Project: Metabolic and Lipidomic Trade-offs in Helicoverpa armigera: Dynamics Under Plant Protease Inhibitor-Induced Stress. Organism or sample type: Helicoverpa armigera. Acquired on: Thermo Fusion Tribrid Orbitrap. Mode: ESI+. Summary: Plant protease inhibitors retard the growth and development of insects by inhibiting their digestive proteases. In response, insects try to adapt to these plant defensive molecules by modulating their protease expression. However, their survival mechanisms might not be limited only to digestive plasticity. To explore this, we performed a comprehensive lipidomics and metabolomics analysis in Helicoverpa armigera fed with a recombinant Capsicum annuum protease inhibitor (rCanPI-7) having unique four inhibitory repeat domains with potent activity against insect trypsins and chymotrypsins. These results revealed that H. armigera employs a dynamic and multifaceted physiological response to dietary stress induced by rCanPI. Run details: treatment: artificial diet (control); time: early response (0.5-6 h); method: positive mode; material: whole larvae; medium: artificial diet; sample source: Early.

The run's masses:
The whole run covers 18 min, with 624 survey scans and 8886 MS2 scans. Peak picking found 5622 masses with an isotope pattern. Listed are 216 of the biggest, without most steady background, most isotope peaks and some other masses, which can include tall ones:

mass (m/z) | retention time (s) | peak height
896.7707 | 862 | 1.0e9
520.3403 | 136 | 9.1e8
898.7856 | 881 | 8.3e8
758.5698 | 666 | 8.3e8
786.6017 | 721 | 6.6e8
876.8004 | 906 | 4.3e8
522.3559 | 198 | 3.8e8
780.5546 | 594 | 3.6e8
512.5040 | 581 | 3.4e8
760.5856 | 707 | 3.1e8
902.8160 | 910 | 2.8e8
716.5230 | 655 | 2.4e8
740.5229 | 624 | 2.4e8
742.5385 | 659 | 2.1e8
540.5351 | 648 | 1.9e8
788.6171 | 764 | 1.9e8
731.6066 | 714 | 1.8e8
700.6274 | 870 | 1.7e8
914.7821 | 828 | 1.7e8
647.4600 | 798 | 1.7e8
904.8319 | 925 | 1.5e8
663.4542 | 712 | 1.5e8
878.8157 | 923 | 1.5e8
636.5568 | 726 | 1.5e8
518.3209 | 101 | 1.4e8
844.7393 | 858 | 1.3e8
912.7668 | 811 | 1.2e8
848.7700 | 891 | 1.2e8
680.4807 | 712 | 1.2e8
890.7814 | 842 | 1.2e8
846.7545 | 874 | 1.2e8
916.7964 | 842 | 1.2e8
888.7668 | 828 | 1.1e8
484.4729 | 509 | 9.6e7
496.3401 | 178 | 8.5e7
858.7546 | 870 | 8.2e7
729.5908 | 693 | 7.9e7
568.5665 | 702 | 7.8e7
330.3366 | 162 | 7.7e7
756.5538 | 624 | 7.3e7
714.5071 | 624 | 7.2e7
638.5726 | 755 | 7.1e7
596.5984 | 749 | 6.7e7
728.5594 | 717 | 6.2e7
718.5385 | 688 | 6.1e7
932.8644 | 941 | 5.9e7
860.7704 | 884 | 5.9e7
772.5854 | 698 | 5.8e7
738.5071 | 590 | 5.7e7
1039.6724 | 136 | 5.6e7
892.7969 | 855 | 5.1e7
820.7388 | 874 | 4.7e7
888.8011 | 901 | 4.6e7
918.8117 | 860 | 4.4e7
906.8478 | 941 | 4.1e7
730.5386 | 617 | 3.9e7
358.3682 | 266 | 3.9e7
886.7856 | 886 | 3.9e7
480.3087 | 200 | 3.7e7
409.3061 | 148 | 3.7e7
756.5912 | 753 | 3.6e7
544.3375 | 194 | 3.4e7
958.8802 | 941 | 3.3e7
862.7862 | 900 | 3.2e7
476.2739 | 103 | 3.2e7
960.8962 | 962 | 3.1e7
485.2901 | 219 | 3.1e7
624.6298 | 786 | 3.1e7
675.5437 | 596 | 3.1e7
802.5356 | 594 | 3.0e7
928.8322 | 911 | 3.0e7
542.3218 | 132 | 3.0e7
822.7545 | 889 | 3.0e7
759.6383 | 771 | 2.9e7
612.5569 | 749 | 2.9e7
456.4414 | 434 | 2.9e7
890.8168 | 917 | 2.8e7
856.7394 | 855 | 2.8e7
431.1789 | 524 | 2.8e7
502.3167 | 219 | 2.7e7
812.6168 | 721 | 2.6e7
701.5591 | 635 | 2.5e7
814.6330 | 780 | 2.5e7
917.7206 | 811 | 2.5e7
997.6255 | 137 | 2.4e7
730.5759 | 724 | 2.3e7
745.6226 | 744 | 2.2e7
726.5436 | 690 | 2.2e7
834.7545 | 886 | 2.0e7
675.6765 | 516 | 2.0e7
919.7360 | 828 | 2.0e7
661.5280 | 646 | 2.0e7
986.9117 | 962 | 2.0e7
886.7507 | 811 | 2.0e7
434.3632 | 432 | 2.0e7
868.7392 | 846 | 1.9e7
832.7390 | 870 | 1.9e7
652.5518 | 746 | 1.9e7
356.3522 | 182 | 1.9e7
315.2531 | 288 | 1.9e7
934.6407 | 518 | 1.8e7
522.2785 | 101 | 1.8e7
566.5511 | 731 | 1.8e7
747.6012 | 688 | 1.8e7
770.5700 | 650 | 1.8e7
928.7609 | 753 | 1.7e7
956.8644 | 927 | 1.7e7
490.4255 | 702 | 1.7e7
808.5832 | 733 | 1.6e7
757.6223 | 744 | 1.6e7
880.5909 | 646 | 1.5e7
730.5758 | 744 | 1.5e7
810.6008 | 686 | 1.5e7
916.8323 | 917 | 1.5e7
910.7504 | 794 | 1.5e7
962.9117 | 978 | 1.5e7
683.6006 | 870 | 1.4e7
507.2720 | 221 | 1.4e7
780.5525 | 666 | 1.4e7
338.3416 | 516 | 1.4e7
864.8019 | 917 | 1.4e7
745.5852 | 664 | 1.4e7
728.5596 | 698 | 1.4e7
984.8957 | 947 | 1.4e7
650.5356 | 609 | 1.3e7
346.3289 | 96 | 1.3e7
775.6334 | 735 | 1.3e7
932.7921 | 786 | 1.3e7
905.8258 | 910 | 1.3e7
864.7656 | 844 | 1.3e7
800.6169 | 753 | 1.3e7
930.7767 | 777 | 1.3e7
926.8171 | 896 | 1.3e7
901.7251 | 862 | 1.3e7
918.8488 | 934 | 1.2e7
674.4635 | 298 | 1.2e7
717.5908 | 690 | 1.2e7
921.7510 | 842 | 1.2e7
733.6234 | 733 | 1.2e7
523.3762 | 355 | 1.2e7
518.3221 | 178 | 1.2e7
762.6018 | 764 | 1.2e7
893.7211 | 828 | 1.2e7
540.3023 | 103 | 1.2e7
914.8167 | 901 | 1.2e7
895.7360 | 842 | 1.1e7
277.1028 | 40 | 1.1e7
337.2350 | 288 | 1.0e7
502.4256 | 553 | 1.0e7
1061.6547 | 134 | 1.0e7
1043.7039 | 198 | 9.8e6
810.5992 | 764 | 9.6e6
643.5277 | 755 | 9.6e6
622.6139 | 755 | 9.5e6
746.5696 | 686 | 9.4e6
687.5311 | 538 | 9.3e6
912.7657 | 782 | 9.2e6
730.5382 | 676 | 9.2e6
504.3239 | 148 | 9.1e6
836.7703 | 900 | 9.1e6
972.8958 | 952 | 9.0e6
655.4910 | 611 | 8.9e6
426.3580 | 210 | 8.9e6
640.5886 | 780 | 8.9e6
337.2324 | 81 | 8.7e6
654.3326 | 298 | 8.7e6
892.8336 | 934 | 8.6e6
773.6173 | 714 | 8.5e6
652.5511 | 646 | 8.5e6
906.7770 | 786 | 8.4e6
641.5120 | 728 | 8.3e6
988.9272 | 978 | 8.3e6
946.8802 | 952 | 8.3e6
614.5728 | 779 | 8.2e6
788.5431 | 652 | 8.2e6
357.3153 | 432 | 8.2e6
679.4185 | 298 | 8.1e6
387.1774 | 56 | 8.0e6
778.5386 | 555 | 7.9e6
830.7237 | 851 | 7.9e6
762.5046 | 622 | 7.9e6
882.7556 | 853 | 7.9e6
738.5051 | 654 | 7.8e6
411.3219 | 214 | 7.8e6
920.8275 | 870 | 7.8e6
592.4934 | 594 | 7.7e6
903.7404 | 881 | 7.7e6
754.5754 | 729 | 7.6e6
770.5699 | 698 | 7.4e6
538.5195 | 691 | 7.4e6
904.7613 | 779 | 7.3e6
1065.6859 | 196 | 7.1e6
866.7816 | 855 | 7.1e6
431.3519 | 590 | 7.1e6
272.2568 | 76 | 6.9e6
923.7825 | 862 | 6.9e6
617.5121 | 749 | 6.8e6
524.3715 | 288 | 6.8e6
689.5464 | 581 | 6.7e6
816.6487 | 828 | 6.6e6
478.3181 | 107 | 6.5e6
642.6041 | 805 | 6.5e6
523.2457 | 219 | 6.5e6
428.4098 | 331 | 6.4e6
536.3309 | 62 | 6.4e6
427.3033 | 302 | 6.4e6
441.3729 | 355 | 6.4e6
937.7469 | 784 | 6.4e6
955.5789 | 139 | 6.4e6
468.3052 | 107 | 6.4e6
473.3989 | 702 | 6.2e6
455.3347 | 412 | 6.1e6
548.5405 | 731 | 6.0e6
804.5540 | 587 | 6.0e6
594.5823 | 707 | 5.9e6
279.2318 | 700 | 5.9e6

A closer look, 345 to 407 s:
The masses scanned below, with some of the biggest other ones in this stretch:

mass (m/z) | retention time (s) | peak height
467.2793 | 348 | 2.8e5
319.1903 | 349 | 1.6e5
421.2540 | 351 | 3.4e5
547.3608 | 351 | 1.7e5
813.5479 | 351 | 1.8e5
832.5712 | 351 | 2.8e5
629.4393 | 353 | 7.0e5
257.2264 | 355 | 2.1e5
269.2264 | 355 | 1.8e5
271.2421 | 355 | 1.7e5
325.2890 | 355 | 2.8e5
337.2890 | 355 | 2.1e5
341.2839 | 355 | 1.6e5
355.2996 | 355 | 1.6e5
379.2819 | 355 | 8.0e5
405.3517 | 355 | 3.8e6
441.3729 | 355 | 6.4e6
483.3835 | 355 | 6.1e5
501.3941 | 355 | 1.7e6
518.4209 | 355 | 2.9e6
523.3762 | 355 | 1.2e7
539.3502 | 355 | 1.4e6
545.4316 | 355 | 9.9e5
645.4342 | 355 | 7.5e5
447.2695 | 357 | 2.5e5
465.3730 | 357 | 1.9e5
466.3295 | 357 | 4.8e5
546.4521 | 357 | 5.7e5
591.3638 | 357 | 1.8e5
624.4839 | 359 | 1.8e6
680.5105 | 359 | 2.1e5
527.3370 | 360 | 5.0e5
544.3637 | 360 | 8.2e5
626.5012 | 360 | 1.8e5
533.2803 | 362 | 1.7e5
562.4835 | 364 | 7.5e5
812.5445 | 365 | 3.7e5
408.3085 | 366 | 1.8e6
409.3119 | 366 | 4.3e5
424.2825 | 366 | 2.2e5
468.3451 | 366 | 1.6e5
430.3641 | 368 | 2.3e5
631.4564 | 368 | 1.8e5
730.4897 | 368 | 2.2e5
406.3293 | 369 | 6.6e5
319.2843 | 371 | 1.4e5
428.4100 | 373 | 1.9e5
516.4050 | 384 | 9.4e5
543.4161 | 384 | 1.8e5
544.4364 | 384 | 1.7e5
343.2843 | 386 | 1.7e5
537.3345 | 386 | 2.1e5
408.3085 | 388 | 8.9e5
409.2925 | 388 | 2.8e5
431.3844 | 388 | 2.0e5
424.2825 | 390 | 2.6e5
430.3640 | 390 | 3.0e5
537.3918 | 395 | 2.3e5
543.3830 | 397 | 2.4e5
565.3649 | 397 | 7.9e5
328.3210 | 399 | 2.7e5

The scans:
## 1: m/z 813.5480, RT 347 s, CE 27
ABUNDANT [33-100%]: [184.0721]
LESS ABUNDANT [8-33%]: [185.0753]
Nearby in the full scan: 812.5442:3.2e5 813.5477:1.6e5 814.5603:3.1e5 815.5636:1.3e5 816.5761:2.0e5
The ion is C44H79NO10P+. Class: Glycerophospholipids. The selected precursor is its M+1 isotope peak.

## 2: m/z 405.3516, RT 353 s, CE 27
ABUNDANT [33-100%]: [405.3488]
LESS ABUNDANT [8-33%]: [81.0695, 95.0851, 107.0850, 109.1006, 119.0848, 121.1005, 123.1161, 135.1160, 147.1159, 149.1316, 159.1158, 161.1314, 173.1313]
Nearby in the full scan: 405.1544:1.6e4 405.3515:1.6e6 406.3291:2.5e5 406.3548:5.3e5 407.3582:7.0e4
The ion is C30H45+.
Fragment ions: 81.0695 C6H9+; 95.0851 C7H11+; 107.0850 C8H11+; 109.1006 C8H13+; 119.0848 C9H11+; 121.1005 C9H13+; 123.1161 C9H15+; 135.1160 C10H15+; 147.1159 C11H15+; 149.1316 C11H17+; 159.1158 C12H15+; 161.1314 C12H17+; 173.1313 C13H17+; 405.3488 precursor

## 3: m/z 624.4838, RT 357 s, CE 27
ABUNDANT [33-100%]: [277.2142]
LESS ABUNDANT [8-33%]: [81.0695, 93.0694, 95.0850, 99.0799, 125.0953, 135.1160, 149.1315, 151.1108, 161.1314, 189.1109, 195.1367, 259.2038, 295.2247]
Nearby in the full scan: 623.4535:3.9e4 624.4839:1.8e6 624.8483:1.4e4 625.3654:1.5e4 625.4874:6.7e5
Best ion formula, uncertain: C36H66NO7+.
Fragment ions: 81.0695 C6H9+; 93.0694 C7H9+; 95.0850 C7H11+; 99.0799 C6H11O+; 125.0953 C8H13O+; 135.1160 C10H15+; 149.1315 C11H17+; 151.1108 C10H15O+; 161.1314 C12H17+; 189.1109 C9H17O4+; 195.1367 C12H19O2+; 259.2038 C18H27O+; 277.2142 C18H29O2+; 295.2247 C18H31O3+

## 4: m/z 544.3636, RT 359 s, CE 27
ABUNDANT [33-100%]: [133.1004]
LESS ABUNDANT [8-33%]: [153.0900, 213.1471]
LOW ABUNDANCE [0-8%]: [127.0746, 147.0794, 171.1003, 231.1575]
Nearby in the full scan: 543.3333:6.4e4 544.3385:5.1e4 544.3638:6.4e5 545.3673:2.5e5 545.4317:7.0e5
Best ion formula, uncertain: C32H50NO6+.
Fragment ions: 127.0746 C7H11O2+; 133.1004 C10H13+; 147.0794 C10H11O+; 153.0900 C9H13O2+; 171.1003 C9H15O3+; 213.1471 C12H21O3+; 231.1575 C12H23O4+

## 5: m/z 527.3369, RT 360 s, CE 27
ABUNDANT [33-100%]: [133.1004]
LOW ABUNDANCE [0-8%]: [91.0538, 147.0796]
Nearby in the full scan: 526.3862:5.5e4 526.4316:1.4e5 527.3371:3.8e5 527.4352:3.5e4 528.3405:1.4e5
Best ion formula, uncertain: C32H47O6+.
Fragment ions: 91.0538 C7H7+; 133.1004 C10H13+; 147.0796 C10H11O+

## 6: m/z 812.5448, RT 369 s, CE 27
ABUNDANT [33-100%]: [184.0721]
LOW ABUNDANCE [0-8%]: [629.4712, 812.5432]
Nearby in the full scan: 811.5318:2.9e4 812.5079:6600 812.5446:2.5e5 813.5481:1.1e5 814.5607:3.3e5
The ion is C44H79NO10P+. Class: Glycerophospholipids.
Fragment ions: 184.0721 C5H15NO4P+; 629.4712 C32H70O9P+; 812.5432 precursor

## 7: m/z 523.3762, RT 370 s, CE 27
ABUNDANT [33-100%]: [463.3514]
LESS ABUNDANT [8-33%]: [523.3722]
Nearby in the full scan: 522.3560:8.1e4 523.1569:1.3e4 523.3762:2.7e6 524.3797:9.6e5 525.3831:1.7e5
C32H52NaO4+; most likely C32H52O4 as [M+Na]+. No structure assigned.
Fragment ions: 463.3514 C30H48NaO2+ (C2H4O2 lost); 523.3722 precursor

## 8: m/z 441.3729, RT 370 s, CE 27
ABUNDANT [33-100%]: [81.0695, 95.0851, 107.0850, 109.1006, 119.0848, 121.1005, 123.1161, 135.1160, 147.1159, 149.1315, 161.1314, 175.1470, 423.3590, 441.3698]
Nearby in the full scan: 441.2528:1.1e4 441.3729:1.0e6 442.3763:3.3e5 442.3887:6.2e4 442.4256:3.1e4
The ion is C30H49O2+. Class: Prenol lipids.
Fragment ions: 81.0695 C6H9+; 95.0851 C7H11+; 107.0850 C8H11+; 109.1006 C8H13+; 119.0848 C9H11+; 121.1005 C9H13+; 123.1161 C9H15+; 135.1160 C10H15+; 147.1159 C11H15+; 149.1315 C11H17+; 161.1314 C12H17+; 175.1470 C13H19+; 423.3590 C30H47O+ (H2O lost); 441.3698 precursor

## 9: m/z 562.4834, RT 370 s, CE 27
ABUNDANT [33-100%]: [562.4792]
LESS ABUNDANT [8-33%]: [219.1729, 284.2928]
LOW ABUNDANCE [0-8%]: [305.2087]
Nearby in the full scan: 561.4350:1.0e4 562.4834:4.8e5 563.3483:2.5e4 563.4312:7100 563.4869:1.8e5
Best ion formula, uncertain: C35H64NO4+.
Fragment ions: 219.1729 C15H23O+; 284.2928 C18H38NO+; 305.2087 C19H29O3+; 562.4792 precursor

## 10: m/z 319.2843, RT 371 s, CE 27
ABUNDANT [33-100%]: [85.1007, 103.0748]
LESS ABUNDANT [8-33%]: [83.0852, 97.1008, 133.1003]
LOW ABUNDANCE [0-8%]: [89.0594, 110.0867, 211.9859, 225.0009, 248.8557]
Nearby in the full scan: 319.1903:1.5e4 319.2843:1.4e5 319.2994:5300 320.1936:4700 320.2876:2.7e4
C18H39O4+; most likely C18H38O4 as [M+H]+. No structure assigned. Class: Organooxygen compounds.
Structure candidates for C18H38O4 [M+H]+, most likely first: 1-[2-[2-(2-methoxyethoxy)ethoxy]ethoxy]undecane, CCCCCCCCCCCOCCOCCOCCOC (0.11); other (0.89)
Fragment ions: 83.0852 C6H11+; 85.1007 C6H13+; 97.1008 C7H13+; 103.0748 C5H11O2+; 133.1003 C10H13+

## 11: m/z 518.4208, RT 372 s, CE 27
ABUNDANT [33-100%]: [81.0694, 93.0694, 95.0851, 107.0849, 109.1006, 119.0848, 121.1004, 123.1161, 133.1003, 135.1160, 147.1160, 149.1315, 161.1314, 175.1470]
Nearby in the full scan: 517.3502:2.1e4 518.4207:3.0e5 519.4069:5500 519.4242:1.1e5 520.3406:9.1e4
Elutes with scan 7, and the two masses fit one molecule, C32H52O4, as [M+Na]+ there and [M+NH4]+ here. That would make the ion C32H56NO4+.
Fragment ions: 81.0694 C6H9+; 93.0694 C7H9+; 95.0851 C7H11+; 107.0849 C8H11+; 109.1006 C8H13+; 119.0848 C9H11+; 121.1004 C9H13+; 123.1161 C9H15+; 133.1003 C10H13+; 135.1160 C10H15+; 147.1160 C11H15+; 149.1315 C11H17+; 161.1314 C12H17+; 175.1470 C13H19+

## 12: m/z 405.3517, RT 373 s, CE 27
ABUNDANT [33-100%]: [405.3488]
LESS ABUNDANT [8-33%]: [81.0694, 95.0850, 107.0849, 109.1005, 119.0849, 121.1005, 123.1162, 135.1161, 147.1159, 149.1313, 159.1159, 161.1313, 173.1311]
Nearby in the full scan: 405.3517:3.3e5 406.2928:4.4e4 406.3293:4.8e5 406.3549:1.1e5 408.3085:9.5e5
Best ion formula, uncertain: C30H45+.
Fragment ions: 81.0694 C6H9+; 95.0850 C7H11+; 107.0849 C8H11+; 109.1005 C8H13+; 119.0849 C9H11+; 121.1005 C9H13+; 123.1162 C9H15+; 135.1161 C10H15+; 147.1159 C11H15+; 149.1313 C11H17+; 159.1159 C12H15+; 161.1313 C12H17+; 173.1311 C13H17+; 405.3488 precursor

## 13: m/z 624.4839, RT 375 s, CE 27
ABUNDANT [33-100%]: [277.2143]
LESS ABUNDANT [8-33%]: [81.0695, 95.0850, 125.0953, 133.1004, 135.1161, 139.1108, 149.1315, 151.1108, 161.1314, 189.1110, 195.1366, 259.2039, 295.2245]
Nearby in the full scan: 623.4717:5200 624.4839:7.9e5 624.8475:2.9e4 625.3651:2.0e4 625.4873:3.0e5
Best ion formula, uncertain: C36H66NO7+.
Fragment ions: 81.0695 C6H9+; 95.0850 C7H11+; 125.0953 C8H13O+; 133.1004 C10H13+; 135.1161 C10H15+; 139.1108 C9H15O+; 149.1315 C11H17+; 151.1108 C10H15O+; 161.1314 C12H17+; 189.1110 C9H17O4+; 195.1366 C12H19O2+; 259.2039 C18H27O+; 277.2143 C18H29O2+; 295.2245 C18H31O3+

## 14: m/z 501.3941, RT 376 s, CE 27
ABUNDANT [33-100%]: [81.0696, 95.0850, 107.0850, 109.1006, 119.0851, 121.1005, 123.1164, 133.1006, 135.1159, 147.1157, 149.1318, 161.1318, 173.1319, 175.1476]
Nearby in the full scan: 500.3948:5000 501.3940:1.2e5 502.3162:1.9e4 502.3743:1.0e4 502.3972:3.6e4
Comes out with scan 7, and together they fit one molecule, C32H52O4, as [M+Na]+ there and [M+H]+ here. So this ion is probably C32H53O4+.
Fragment ions: 81.0696 C6H9+; 95.0850 C7H11+; 107.0850 C8H11+; 109.1006 C8H13+; 119.0851 C9H11+; 121.1005 C9H13+; 123.1164 C9H15+; 133.1006 C10H13+; 135.1159 C10H15+; 147.1157 C11H15+; 149.1318 C11H17+; 161.1318 C12H17+; 173.1319 C13H17+; 175.1476 C13H19+

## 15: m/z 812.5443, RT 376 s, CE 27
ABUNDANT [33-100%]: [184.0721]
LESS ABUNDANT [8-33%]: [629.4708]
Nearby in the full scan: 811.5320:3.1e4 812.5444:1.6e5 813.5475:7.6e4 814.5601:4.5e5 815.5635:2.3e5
The ion is C44H79NO10P+. Class: Glycerophospholipids.
Fragment ions: 184.0721 C5H15NO4P+; 629.4708 C32H70O9P+

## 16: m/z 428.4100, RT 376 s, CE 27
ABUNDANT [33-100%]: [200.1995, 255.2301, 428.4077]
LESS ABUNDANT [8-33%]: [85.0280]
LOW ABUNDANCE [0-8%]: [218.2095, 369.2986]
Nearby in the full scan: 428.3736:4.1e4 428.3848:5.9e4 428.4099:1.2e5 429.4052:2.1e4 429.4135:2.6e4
Best ion formula, uncertain: C26H54NO3+.
Fragment ions: 85.0280 C4H5O2+; 200.1995 C12H26NO+; 218.2095 C12H28NO2+; 255.2301 C16H31O2+; 428.4077 precursor

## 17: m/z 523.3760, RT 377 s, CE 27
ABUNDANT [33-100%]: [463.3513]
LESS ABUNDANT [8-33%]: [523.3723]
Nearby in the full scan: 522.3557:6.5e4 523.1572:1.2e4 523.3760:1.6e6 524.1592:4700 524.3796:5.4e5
C32H52NaO4+; most likely C32H52O4 as [M+Na]+. No structure assigned.
Fragment ions: 463.3513 C30H48NaO2+ (C2H4O2 lost); 523.3723 precursor

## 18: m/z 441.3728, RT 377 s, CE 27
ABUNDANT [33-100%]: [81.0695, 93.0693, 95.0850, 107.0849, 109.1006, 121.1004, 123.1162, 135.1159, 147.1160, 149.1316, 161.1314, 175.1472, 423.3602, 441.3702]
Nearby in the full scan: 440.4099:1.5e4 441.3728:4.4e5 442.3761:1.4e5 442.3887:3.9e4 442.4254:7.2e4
The ion is C30H49O2+. Class: Prenol lipids.
Fragment ions: 81.0695 C6H9+; 93.0693 C7H9+; 95.0850 C7H11+; 107.0849 C8H11+; 109.1006 C8H13+; 121.1004 C9H13+; 123.1162 C9H15+; 135.1159 C10H15+; 147.1160 C11H15+; 149.1316 C11H17+; 161.1314 C12H17+; 175.1472 C13H19+; 423.3602 C30H47O+ (H2O lost); 441.3702 precursor

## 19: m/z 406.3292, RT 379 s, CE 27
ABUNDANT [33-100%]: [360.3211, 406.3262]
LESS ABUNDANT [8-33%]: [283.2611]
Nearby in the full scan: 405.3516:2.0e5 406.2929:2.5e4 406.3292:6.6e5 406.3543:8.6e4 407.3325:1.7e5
The ion is C23H45NNaO3+.
Fragment ions: 283.2611 C18H35O2+; 360.3211 C22H43NNaO+ (CH2O2 lost); 406.3262 precursor

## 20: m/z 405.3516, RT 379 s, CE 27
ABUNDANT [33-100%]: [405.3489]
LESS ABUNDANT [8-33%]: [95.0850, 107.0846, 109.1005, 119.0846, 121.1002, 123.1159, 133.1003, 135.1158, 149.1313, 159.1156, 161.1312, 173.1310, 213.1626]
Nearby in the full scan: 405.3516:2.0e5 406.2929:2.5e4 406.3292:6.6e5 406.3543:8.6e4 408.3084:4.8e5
Best ion formula, uncertain: C30H45+.
Fragment ions: 95.0850 C7H11+; 107.0846 C8H11+; 109.1005 C8H13+; 119.0846 C9H11+; 121.1002 C9H13+; 123.1159 C9H15+; 133.1003 C10H13+; 135.1158 C10H15+; 149.1313 C11H17+; 159.1156 C12H15+; 161.1312 C12H17+; 173.1310 C13H17+; 213.1626 C16H21+; 405.3489 precursor

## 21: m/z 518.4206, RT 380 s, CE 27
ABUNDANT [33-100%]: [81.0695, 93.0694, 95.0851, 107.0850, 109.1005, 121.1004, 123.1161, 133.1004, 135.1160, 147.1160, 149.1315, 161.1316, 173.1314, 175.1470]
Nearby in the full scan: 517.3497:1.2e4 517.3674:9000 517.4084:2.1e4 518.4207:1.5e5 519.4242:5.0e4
Comes out with scan 7, and the two masses fit one molecule, C32H52O4, as [M+Na]+ there and [M+NH4]+ here. That would make the ion C32H56NO4+.
Fragment ions: 81.0695 C6H9+; 93.0694 C7H9+; 95.0851 C7H11+; 107.0850 C8H11+; 109.1005 C8H13+; 121.1004 C9H13+; 123.1161 C9H15+; 133.1004 C10H13+; 135.1160 C10H15+; 147.1160 C11H15+; 149.1315 C11H17+; 161.1316 C12H17+; 173.1314 C13H17+; 175.1470 C13H19+

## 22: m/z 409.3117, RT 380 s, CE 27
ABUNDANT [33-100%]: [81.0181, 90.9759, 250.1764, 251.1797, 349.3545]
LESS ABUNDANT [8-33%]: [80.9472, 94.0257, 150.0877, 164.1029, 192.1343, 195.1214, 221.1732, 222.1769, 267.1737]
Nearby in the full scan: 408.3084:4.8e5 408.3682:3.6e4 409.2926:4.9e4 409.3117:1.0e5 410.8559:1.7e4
Formula: undetermined. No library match.

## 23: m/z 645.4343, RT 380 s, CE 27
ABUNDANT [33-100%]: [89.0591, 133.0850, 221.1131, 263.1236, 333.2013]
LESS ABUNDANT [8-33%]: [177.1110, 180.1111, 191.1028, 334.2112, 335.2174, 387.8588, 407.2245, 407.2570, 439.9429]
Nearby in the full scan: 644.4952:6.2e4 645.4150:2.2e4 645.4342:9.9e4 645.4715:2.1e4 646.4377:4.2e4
Best ion formula, uncertain: C36H62NaO8+. Another ion of the same compound would help confirm this.
Fragment ions: 191.1028 C10H16NaO2+; 221.1131 C11H18NaO3+; 263.1236 C13H20NaO4+; 333.2013 C18H30NaO4+; 334.2112 C20H30O4+•; 335.2174 C18H32NaO4+

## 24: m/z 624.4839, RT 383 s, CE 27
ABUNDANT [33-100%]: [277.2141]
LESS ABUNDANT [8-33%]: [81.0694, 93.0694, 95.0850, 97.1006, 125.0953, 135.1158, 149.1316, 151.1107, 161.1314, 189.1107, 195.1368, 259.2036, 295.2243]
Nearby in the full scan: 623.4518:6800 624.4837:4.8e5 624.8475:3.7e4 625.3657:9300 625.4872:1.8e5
Best ion formula, uncertain: C36H66NO7+.
Fragment ions: 81.0694 C6H9+; 93.0694 C7H9+; 95.0850 C7H11+; 97.1006 C7H13+; 125.0953 C8H13O+; 135.1158 C10H15+; 149.1316 C11H17+; 151.1107 C10H15O+; 161.1314 C12H17+; 189.1107 C9H17O4+; 195.1368 C12H19O2+; 259.2036 C18H27O+; 277.2141 C18H29O2+; 295.2243 C18H31O3+

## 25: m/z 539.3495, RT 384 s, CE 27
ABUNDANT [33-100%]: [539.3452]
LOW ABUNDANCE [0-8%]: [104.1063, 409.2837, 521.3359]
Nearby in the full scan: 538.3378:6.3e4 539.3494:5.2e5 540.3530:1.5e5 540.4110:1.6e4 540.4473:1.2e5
This mass peaks at the same time as that of scan 7, and the two masses fit one molecule, C32H52O4, as [M+Na]+ there and [M+K]+ here. The ion is then C32H52KO4+.
Fragment ions: 409.2837 C26H42KO+; 521.3359 C32H50KO3+ (H2O lost); 539.3452 precursor

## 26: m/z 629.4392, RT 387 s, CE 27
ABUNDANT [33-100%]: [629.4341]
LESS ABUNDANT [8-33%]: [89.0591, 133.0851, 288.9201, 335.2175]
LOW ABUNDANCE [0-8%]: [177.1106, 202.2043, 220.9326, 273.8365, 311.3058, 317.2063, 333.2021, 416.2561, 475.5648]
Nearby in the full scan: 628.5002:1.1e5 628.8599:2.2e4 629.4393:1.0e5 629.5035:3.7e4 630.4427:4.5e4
C36H62NaO7+; most likely C36H62O7 as [M+Na]+. No structure assigned. A better scan would help confirm this.
Fragment ions: 317.2063 C18H30NaO3+; 333.2021 C18H30NaO4+; 335.2175 C18H32NaO4+; 629.4341 precursor

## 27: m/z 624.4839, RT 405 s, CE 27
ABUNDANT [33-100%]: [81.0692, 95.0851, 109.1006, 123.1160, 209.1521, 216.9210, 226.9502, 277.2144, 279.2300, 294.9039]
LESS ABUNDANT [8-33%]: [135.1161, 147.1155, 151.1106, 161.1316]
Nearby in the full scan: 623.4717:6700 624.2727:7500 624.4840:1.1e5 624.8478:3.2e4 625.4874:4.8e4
This mass peaks at the same time as that of scan 26, and together they fit one molecule, C36H62O7, as [M+Na]+ there and [M+NH4]+ here. So this ion is probably C36H66NO7+.
Structure candidates for C36H62O7 [M+NH4]+, most likely first: CCCCCC1OC1CC=CCCCCCCCC(=O)OOOC(=O)CCCCCCCC=CCC1OC1CCCCC (in silico) (0.12); other (0.88)
Fragment ions: 81.0692 C6H9+; 95.0851 C7H11+; 109.1006 C8H13+; 123.1160 C9H15+; 135.1161 C10H15+; 147.1155 C11H15+; 151.1106 C10H15O+; 161.1316 C12H17+; 209.1521 C13H21O2+; 277.2144 C18H29O2+; 279.2300 C18H31O2+

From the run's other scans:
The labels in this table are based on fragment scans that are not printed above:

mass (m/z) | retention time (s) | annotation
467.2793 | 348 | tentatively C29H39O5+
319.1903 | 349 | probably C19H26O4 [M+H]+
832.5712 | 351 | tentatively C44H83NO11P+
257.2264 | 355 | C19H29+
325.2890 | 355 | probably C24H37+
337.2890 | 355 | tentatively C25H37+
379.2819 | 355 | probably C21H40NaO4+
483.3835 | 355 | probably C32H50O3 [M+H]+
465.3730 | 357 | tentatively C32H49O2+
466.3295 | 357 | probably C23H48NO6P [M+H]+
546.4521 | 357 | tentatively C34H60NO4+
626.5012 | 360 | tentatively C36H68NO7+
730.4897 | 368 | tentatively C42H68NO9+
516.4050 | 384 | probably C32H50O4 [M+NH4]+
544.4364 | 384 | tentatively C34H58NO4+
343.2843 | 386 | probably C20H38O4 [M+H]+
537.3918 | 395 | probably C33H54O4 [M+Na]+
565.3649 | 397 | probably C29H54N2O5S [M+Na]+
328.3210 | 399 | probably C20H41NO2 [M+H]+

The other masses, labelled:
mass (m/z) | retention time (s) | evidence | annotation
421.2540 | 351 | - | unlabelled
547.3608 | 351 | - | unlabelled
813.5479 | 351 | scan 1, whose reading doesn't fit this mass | unlabelled
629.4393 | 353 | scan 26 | probably C36H62O7 [M+Na]+
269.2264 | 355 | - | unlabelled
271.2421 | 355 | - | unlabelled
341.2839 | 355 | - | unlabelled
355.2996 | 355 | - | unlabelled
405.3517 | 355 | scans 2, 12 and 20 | C30H45+
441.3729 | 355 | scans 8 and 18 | C30H49O2+
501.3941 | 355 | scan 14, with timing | probably [M+H]+ of the molecule that gives 523.3762 (C32H52O4)
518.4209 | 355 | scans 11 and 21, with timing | probably [M+NH4]+ of the molecule that gives 523.3762 (C32H52O4)
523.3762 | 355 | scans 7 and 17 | probably C32H52O4 [M+Na]+
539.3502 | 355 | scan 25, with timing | probably [M+K]+ of the molecule that gives 523.3762 (C32H52O4)
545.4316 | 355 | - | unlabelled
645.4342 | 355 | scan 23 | tentatively C36H62NaO8+
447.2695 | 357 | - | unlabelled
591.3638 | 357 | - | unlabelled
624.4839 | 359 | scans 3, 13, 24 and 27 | tentatively C36H66NO7+
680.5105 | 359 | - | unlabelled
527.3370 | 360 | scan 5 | tentatively C32H47O6+
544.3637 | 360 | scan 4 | tentatively C32H50NO6+
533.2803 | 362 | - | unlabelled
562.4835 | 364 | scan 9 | tentatively C35H64NO4+
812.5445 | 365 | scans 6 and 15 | C44H79NO10P+
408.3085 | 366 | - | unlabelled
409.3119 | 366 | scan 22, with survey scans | probably an isotope peak of 408.3085
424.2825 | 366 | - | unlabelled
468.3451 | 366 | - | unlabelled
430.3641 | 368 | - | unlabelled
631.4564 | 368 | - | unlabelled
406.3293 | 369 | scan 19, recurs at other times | C23H45NNaO3+ (perhaps background, or a peak's tail)
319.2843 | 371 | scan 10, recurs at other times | probably C18H38O4 [M+H]+ (perhaps background, or a peak's tail)
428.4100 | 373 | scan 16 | tentatively C26H54NO3+
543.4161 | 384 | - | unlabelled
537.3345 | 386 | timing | probably [M+K]+ of the molecule that gives 516.4050 (C32H50O4)
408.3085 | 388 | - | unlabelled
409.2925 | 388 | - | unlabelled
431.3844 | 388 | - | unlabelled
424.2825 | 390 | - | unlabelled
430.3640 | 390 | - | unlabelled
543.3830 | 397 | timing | probably [M+H]+ of the molecule that gives 565.3649 (C29H54N2O5S)

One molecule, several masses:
- At 355 s, 4 masses probably come from one molecule, C32H52O4: 523.3762 [M+Na]+, 501.3941 [M+H]+, 518.4209 [M+NH4]+ and 539.3502 [M+K]+.
- At 384 s, 2 masses probably come from one molecule, C32H50O4: 516.4050 [M+NH4]+ and 537.3345 [M+K]+.
- At 397 s, 2 masses probably come from one molecule, C29H54N2O5S: 565.3649 [M+Na]+ and 543.3830 [M+H]+.